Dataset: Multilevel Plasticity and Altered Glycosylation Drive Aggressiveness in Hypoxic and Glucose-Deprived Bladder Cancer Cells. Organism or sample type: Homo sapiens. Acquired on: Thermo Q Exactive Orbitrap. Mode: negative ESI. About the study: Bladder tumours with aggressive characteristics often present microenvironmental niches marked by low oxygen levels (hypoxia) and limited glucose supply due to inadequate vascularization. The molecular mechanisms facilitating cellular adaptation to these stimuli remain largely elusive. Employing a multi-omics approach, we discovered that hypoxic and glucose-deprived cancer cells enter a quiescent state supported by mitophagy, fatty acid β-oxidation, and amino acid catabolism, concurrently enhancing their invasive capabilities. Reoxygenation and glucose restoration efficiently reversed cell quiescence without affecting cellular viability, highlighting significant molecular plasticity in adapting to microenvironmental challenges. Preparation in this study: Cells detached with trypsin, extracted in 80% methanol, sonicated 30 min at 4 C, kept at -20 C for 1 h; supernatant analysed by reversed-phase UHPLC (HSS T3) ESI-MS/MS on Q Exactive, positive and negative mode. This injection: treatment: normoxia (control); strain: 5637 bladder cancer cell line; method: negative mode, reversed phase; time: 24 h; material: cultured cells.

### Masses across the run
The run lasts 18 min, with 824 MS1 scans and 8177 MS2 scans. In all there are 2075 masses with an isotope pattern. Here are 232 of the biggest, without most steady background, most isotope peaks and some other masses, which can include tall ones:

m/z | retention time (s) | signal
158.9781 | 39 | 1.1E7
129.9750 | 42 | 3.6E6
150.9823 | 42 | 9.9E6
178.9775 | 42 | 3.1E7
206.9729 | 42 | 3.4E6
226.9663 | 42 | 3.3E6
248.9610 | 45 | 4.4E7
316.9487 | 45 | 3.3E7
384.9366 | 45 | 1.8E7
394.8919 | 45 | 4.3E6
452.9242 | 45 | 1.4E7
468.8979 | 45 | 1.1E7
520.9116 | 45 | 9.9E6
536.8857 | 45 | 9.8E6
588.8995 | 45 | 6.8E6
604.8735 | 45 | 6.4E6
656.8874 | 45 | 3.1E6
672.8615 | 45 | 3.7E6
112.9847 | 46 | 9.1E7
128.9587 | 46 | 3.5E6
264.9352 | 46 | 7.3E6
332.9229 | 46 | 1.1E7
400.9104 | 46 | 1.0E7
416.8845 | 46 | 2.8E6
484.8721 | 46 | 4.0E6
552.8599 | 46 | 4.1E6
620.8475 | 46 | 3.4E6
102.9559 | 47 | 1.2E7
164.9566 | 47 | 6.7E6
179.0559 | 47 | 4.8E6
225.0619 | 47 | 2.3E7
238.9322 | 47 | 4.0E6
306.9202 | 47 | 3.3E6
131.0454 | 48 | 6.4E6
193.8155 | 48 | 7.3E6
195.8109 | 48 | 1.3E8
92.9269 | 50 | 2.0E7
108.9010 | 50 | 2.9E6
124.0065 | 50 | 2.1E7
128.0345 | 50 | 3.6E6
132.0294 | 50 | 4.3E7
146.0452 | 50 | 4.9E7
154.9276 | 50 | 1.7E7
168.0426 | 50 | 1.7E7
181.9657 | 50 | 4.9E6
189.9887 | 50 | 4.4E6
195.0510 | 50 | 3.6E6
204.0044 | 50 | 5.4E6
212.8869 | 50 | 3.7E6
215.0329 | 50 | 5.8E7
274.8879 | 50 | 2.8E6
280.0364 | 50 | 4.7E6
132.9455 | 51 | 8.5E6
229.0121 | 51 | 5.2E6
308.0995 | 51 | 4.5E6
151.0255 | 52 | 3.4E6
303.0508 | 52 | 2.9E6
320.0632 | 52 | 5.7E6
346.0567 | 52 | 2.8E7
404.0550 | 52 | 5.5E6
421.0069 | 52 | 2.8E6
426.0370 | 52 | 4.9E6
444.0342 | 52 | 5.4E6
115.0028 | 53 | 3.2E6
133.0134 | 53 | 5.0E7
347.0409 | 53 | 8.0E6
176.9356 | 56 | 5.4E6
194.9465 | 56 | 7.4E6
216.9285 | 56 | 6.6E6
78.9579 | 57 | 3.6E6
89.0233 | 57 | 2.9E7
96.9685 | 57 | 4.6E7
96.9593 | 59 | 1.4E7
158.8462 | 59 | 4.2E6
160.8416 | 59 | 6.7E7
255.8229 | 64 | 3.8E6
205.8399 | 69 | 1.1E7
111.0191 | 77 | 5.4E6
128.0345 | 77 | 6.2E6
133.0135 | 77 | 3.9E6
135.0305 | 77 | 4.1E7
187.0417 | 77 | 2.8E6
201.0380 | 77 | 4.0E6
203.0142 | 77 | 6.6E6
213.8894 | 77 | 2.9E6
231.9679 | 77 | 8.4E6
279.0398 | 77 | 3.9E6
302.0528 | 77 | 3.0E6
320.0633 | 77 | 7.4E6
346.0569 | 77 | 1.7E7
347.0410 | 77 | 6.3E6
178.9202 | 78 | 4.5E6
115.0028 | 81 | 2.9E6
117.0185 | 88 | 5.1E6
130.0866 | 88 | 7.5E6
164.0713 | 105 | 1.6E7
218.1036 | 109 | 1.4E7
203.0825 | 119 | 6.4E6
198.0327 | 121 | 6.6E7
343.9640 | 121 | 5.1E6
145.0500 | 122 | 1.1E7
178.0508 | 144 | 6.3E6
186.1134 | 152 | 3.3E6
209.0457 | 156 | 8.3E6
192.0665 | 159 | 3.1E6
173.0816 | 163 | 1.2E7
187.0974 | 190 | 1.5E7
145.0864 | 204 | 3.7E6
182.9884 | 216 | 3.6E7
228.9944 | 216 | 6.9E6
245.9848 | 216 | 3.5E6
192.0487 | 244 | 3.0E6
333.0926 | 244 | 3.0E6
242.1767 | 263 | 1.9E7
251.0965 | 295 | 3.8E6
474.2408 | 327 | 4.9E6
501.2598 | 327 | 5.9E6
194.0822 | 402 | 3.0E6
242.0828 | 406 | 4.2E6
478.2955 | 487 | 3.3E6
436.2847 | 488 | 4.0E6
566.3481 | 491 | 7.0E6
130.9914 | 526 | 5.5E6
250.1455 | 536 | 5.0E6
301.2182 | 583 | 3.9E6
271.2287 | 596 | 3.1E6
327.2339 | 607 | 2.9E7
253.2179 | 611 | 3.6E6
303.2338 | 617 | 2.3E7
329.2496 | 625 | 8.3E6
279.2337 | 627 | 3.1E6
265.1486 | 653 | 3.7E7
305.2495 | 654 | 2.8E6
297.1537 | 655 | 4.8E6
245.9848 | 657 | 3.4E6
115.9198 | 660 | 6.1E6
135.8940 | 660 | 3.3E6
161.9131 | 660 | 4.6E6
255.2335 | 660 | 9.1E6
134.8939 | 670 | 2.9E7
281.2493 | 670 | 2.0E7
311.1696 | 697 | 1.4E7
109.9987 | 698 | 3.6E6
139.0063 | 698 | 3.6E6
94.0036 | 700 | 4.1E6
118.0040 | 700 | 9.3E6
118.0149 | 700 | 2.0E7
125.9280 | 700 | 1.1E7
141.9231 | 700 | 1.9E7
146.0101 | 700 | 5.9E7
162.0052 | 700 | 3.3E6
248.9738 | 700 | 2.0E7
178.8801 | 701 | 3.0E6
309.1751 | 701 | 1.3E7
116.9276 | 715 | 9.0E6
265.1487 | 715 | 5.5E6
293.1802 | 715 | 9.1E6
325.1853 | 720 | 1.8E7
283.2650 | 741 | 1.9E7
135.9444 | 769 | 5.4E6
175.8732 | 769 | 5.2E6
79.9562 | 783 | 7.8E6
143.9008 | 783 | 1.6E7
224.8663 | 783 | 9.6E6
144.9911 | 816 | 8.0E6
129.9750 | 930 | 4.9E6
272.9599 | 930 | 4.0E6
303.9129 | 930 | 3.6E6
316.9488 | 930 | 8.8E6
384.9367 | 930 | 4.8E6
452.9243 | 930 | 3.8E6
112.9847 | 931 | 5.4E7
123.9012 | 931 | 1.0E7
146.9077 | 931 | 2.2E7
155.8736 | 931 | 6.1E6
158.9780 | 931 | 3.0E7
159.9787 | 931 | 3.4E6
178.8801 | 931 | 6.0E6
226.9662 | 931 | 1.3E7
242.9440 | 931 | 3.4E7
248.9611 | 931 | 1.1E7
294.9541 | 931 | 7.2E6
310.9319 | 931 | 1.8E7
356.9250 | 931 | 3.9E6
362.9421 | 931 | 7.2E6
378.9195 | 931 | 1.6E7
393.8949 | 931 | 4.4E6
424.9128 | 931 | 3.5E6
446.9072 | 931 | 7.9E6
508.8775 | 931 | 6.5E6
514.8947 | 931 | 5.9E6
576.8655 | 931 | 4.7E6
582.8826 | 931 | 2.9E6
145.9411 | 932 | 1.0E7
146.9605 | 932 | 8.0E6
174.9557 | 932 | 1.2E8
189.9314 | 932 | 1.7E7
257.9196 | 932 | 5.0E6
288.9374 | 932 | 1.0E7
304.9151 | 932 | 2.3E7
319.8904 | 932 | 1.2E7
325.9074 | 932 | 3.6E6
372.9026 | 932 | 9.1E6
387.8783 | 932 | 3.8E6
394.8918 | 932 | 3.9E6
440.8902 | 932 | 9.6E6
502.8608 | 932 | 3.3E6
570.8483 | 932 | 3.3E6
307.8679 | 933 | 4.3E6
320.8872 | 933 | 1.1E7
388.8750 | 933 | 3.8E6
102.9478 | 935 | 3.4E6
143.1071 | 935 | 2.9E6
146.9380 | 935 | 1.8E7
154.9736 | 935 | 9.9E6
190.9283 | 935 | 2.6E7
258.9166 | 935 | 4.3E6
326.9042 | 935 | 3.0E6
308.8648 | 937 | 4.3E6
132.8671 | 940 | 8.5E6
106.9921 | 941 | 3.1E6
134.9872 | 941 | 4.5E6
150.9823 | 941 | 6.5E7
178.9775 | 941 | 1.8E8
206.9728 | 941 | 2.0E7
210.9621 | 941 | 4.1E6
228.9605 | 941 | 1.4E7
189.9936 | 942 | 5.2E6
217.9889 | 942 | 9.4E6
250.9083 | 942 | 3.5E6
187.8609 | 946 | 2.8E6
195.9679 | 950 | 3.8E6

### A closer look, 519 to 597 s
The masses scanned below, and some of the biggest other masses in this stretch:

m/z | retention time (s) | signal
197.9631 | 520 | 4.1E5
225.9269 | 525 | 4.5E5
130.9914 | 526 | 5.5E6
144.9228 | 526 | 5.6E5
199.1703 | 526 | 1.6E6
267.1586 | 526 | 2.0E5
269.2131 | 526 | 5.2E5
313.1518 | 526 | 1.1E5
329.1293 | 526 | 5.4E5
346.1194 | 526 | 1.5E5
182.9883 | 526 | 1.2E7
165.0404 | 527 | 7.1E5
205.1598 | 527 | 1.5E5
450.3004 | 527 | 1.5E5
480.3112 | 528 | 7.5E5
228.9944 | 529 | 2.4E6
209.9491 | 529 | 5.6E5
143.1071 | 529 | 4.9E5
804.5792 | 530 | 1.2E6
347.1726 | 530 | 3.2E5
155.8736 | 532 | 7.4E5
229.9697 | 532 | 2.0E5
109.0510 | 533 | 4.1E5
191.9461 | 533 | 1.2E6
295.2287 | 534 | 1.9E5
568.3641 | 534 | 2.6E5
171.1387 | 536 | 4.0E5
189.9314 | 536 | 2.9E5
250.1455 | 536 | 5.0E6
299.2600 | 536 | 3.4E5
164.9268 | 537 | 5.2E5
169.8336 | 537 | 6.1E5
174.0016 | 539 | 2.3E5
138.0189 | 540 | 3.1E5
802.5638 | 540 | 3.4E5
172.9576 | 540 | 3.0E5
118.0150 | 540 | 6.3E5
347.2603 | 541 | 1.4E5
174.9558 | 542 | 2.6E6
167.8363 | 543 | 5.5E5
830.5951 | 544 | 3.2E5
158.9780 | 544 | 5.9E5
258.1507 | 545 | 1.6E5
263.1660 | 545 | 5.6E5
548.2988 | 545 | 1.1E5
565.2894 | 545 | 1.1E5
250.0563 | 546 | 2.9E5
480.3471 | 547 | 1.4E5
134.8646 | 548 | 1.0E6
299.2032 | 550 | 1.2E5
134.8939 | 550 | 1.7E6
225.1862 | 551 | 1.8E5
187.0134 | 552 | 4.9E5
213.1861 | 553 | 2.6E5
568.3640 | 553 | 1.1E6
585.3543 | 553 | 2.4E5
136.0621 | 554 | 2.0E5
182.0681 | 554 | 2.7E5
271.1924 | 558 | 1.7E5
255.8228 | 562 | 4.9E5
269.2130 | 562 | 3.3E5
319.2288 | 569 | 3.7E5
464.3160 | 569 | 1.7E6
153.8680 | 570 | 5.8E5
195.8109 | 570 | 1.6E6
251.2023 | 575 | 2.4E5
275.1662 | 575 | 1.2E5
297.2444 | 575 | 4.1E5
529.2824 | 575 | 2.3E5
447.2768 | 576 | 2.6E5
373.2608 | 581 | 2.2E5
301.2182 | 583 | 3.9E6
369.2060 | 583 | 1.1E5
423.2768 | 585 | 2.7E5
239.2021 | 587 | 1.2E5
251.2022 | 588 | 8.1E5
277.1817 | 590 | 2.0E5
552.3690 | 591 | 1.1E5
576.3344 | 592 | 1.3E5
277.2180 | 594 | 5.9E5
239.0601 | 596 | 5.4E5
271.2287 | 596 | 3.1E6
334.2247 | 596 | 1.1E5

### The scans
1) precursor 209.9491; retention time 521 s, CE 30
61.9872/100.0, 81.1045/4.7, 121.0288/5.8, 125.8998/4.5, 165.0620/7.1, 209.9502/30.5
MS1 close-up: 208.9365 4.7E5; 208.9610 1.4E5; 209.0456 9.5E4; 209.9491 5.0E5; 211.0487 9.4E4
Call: Likely inorganic or metal-containing ion. This scan alone may not settle the call.

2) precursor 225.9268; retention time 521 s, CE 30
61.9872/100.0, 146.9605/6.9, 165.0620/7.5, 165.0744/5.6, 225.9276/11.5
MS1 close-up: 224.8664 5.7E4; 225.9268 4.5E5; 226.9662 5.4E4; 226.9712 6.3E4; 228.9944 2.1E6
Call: Likely inorganic or metal-containing ion. This scan alone may not settle the call.

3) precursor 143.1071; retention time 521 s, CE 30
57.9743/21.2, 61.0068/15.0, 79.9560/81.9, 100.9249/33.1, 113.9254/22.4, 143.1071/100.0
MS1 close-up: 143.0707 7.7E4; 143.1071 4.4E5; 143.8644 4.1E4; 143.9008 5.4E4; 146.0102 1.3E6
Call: Likely inorganic or metal-containing ion. This scan alone may not settle the call.

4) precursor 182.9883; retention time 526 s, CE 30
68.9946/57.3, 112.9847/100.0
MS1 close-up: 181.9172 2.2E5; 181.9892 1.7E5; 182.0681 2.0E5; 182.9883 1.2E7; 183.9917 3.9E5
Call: Ion formula C3HF6O2-; adduct and structure open. Likely class: Organooxygen compounds.
Fragment ions: 68.9946 = CF3- loss of C2HF3O2 | 112.9847 = C2F3O2- loss of CHF3

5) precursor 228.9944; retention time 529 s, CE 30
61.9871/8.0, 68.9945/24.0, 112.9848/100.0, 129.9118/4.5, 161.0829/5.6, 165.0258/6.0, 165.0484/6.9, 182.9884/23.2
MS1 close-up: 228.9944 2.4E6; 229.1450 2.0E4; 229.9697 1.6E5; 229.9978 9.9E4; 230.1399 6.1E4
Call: Ion formula C4H3F6O4-; adduct and structure open. Likely class: Organooxygen compounds. This ion alone may not settle the call.
Fragment ions: 68.9945 = CF3- loss of C3H3F3O4 | 112.9848 = C2F3O2- loss of C2H3F3O2

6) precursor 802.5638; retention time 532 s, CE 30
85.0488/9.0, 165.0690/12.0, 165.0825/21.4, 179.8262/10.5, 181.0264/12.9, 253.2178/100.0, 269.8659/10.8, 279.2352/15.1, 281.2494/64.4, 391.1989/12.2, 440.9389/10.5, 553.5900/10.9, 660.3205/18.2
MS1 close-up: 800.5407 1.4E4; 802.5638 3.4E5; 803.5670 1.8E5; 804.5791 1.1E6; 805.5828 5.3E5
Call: Ion formula C43H81NO10P-; adduct and structure open.

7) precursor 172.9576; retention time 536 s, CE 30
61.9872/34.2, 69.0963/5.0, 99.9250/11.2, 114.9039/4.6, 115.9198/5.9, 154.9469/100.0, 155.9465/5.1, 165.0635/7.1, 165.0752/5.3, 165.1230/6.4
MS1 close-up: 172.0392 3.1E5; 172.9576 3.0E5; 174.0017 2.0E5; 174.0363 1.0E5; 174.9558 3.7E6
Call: Likely inorganic or metal-containing ion.

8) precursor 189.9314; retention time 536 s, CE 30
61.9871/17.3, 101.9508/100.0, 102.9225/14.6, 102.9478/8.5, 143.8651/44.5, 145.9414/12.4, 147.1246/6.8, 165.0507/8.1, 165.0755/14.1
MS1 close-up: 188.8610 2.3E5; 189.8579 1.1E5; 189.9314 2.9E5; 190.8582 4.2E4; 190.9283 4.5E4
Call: Likely inorganic or metal-containing ion.

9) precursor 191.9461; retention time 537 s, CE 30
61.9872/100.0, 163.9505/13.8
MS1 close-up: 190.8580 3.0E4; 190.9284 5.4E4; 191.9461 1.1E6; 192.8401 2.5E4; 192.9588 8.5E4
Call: Likely inorganic or metal-containing ion.

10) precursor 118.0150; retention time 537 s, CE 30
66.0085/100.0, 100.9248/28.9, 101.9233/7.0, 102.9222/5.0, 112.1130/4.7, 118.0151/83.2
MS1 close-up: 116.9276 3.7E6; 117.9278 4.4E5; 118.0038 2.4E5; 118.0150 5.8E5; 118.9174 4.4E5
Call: Ion formula C3H4NO4-; adduct and structure open. This scan alone may not settle the call. The spectrum may be mixed.

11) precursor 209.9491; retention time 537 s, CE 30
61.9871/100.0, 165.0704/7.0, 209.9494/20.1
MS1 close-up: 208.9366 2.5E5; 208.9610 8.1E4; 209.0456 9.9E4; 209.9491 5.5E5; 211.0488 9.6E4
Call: Likely inorganic or metal-containing ion. This scan alone may not settle the call.

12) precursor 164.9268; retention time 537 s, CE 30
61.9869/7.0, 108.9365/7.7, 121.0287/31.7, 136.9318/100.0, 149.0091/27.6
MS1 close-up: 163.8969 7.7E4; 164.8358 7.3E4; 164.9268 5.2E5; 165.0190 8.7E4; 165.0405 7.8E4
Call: Likely inorganic or metal-containing ion.

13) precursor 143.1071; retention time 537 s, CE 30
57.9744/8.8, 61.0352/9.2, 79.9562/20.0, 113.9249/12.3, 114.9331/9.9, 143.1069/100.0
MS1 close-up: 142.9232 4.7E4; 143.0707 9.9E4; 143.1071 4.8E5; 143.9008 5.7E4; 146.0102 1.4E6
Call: Likely inorganic or metal-containing ion. This scan alone may not settle the call.

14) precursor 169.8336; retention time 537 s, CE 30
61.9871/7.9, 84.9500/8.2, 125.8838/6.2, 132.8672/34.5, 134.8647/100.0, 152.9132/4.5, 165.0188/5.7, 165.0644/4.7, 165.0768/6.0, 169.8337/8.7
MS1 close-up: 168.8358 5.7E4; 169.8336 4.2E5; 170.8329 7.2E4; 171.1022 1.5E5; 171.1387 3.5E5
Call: Likely inorganic or metal-containing ion.

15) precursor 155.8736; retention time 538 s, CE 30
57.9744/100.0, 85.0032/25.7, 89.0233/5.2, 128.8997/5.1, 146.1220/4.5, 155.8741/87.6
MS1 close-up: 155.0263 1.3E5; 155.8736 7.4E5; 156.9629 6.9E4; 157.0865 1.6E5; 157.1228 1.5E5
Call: Likely inorganic or metal-containing ion.

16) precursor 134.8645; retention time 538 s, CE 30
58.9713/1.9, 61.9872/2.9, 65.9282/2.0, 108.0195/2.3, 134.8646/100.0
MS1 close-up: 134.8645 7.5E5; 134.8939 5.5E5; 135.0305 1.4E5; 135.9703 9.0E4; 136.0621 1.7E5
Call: Likely inorganic or metal-containing ion. The spectrum may be mixed.

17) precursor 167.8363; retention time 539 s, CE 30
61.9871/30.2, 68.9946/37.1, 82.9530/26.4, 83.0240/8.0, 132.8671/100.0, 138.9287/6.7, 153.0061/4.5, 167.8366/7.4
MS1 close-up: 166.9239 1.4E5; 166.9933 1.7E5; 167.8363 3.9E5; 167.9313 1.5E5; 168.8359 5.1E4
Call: Likely inorganic or metal-containing ion.

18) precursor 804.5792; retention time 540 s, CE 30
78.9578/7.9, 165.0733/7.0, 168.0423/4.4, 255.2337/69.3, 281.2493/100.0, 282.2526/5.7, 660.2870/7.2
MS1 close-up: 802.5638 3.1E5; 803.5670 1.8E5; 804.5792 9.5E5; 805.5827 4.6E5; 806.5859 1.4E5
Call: Ion formula C43H83NO10P-; adduct and structure open. This scan alone may not settle the call.

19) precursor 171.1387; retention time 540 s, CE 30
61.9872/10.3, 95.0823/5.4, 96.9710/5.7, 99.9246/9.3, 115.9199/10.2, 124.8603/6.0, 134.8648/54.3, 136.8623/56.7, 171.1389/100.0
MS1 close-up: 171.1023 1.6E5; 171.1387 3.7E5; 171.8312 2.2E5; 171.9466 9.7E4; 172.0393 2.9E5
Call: Likely inorganic or metal-containing ion. The spectrum may be mixed.

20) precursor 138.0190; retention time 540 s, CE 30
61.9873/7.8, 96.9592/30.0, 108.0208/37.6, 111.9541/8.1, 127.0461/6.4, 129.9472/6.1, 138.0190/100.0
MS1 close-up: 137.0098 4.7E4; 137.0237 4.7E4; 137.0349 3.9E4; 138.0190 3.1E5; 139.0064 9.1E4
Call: Likely inorganic or metal-containing ion.

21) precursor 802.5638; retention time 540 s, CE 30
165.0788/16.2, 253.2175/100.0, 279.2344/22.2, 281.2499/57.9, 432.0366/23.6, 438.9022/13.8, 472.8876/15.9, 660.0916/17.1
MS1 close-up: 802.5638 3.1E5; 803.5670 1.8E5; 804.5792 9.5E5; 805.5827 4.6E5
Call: Ion formula C43H81NO10P-; adduct and structure open. This scan alone may not settle the call.

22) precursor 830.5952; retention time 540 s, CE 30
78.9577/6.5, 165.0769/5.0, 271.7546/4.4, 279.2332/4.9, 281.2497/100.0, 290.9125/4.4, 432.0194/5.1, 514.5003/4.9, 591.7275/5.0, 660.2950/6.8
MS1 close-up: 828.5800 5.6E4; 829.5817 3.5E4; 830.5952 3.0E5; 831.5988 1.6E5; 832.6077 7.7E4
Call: Ion formula probably C45H85NO10P-. This scan alone may not settle the call.

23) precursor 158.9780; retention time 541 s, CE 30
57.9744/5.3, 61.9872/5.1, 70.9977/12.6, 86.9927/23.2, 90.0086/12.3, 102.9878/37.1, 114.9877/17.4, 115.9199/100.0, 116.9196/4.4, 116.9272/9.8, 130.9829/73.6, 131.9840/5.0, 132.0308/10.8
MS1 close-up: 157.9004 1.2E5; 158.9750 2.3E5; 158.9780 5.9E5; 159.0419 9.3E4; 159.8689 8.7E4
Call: Likely inorganic or metal-containing ion.

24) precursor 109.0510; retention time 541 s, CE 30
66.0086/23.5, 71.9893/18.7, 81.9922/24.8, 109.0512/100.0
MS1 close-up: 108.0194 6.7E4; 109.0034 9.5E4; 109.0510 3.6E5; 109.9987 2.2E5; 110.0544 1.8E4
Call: Ion formula probably C3H9O4-.

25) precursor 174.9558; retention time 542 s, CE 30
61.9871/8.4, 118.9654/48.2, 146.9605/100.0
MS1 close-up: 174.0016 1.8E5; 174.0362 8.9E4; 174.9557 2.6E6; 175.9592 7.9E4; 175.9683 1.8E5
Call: Probably not a sample metabolite as such: calcium adduct ion, CaC3H3O6-.

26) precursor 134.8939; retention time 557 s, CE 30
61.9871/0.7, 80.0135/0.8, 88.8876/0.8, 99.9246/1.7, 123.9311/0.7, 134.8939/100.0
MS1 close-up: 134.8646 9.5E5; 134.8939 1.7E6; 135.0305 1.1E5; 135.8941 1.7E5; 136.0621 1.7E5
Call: Likely inorganic or metal-containing ion.

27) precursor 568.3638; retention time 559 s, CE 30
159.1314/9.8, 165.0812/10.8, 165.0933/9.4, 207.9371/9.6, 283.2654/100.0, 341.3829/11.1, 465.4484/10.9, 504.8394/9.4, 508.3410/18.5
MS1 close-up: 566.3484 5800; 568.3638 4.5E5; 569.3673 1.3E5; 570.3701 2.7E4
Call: Ion formula C27H55NO9P-; adduct and structure open.

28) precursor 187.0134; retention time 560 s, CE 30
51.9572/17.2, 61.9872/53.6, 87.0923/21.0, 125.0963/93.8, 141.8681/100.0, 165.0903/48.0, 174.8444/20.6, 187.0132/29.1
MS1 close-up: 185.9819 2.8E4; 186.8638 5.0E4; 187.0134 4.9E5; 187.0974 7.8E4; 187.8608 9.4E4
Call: Likely inorganic or metal-containing ion.

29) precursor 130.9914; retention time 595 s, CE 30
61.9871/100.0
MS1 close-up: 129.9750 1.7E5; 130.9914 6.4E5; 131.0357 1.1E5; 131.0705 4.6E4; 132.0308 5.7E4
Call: Likely inorganic or metal-containing ion.

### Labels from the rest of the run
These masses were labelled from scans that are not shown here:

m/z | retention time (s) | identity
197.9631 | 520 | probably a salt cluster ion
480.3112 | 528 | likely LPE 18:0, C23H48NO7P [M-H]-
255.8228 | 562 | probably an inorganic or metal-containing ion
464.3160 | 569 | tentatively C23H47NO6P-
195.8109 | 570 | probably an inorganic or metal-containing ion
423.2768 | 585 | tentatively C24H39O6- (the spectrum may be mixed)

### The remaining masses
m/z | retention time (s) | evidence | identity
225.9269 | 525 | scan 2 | probably an inorganic or metal-containing ion
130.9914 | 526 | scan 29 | probably an inorganic or metal-containing ion
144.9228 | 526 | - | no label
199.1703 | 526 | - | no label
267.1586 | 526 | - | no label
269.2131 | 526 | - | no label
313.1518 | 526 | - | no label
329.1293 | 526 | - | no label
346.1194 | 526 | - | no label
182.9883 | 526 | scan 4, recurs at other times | C3HF6O2- (perhaps background, or a peak's tail)
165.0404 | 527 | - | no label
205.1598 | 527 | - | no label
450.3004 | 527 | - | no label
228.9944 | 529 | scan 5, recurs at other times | probably C4H3F6O4- (perhaps background, or a peak's tail)
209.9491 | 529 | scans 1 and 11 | probably an inorganic or metal-containing ion
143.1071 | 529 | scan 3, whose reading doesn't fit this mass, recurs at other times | no label (perhaps background, or a peak's tail)
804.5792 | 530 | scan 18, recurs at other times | probably C43H83NO10P- (perhaps background, or a peak's tail)
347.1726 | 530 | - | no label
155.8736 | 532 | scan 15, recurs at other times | probably an inorganic or metal-containing ion (perhaps background, or a peak's tail)
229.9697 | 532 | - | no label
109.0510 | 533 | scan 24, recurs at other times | tentatively C3H9O4- (perhaps background, or a peak's tail)
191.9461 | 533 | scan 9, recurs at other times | probably an inorganic or metal-containing ion (perhaps background, or a peak's tail)
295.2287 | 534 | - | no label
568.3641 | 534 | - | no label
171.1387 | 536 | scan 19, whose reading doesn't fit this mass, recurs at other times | no label (perhaps background, or a peak's tail)
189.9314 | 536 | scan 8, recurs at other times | probably an inorganic or metal-containing ion (perhaps background, or a peak's tail)
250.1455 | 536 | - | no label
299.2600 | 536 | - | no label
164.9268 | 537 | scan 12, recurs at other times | probably an inorganic or metal-containing ion (perhaps background, or a peak's tail)
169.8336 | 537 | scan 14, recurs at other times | probably an inorganic or metal-containing ion (perhaps background, or a peak's tail)
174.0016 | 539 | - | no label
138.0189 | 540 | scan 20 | probably an inorganic or metal-containing ion
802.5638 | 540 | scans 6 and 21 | probably C43H81NO10P-
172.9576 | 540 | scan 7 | probably an inorganic or metal-containing ion
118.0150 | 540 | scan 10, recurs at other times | probably C3H4NO4- (the spectrum may be mixed) (perhaps background, or a peak's tail)
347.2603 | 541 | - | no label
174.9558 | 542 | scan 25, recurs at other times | probably a calcium adduct ion (perhaps background, or a peak's tail)
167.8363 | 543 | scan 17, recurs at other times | probably an inorganic or metal-containing ion (perhaps background, or a peak's tail)
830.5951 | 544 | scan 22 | tentatively C45H85NO10P-
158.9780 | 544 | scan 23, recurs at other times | probably an inorganic or metal-containing ion (perhaps background, or a peak's tail)
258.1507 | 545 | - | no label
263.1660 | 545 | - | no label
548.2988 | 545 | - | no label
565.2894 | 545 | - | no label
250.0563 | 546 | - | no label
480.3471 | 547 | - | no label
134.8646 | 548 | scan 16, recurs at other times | probably an inorganic or metal-containing ion (perhaps background, or a peak's tail)
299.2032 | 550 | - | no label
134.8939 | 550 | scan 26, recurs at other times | probably an inorganic or metal-containing ion (perhaps background, or a peak's tail)
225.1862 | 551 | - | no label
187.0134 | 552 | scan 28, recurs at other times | probably an inorganic or metal-containing ion (perhaps background, or a peak's tail)
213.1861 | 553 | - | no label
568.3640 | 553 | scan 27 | probably C27H55NO9P-
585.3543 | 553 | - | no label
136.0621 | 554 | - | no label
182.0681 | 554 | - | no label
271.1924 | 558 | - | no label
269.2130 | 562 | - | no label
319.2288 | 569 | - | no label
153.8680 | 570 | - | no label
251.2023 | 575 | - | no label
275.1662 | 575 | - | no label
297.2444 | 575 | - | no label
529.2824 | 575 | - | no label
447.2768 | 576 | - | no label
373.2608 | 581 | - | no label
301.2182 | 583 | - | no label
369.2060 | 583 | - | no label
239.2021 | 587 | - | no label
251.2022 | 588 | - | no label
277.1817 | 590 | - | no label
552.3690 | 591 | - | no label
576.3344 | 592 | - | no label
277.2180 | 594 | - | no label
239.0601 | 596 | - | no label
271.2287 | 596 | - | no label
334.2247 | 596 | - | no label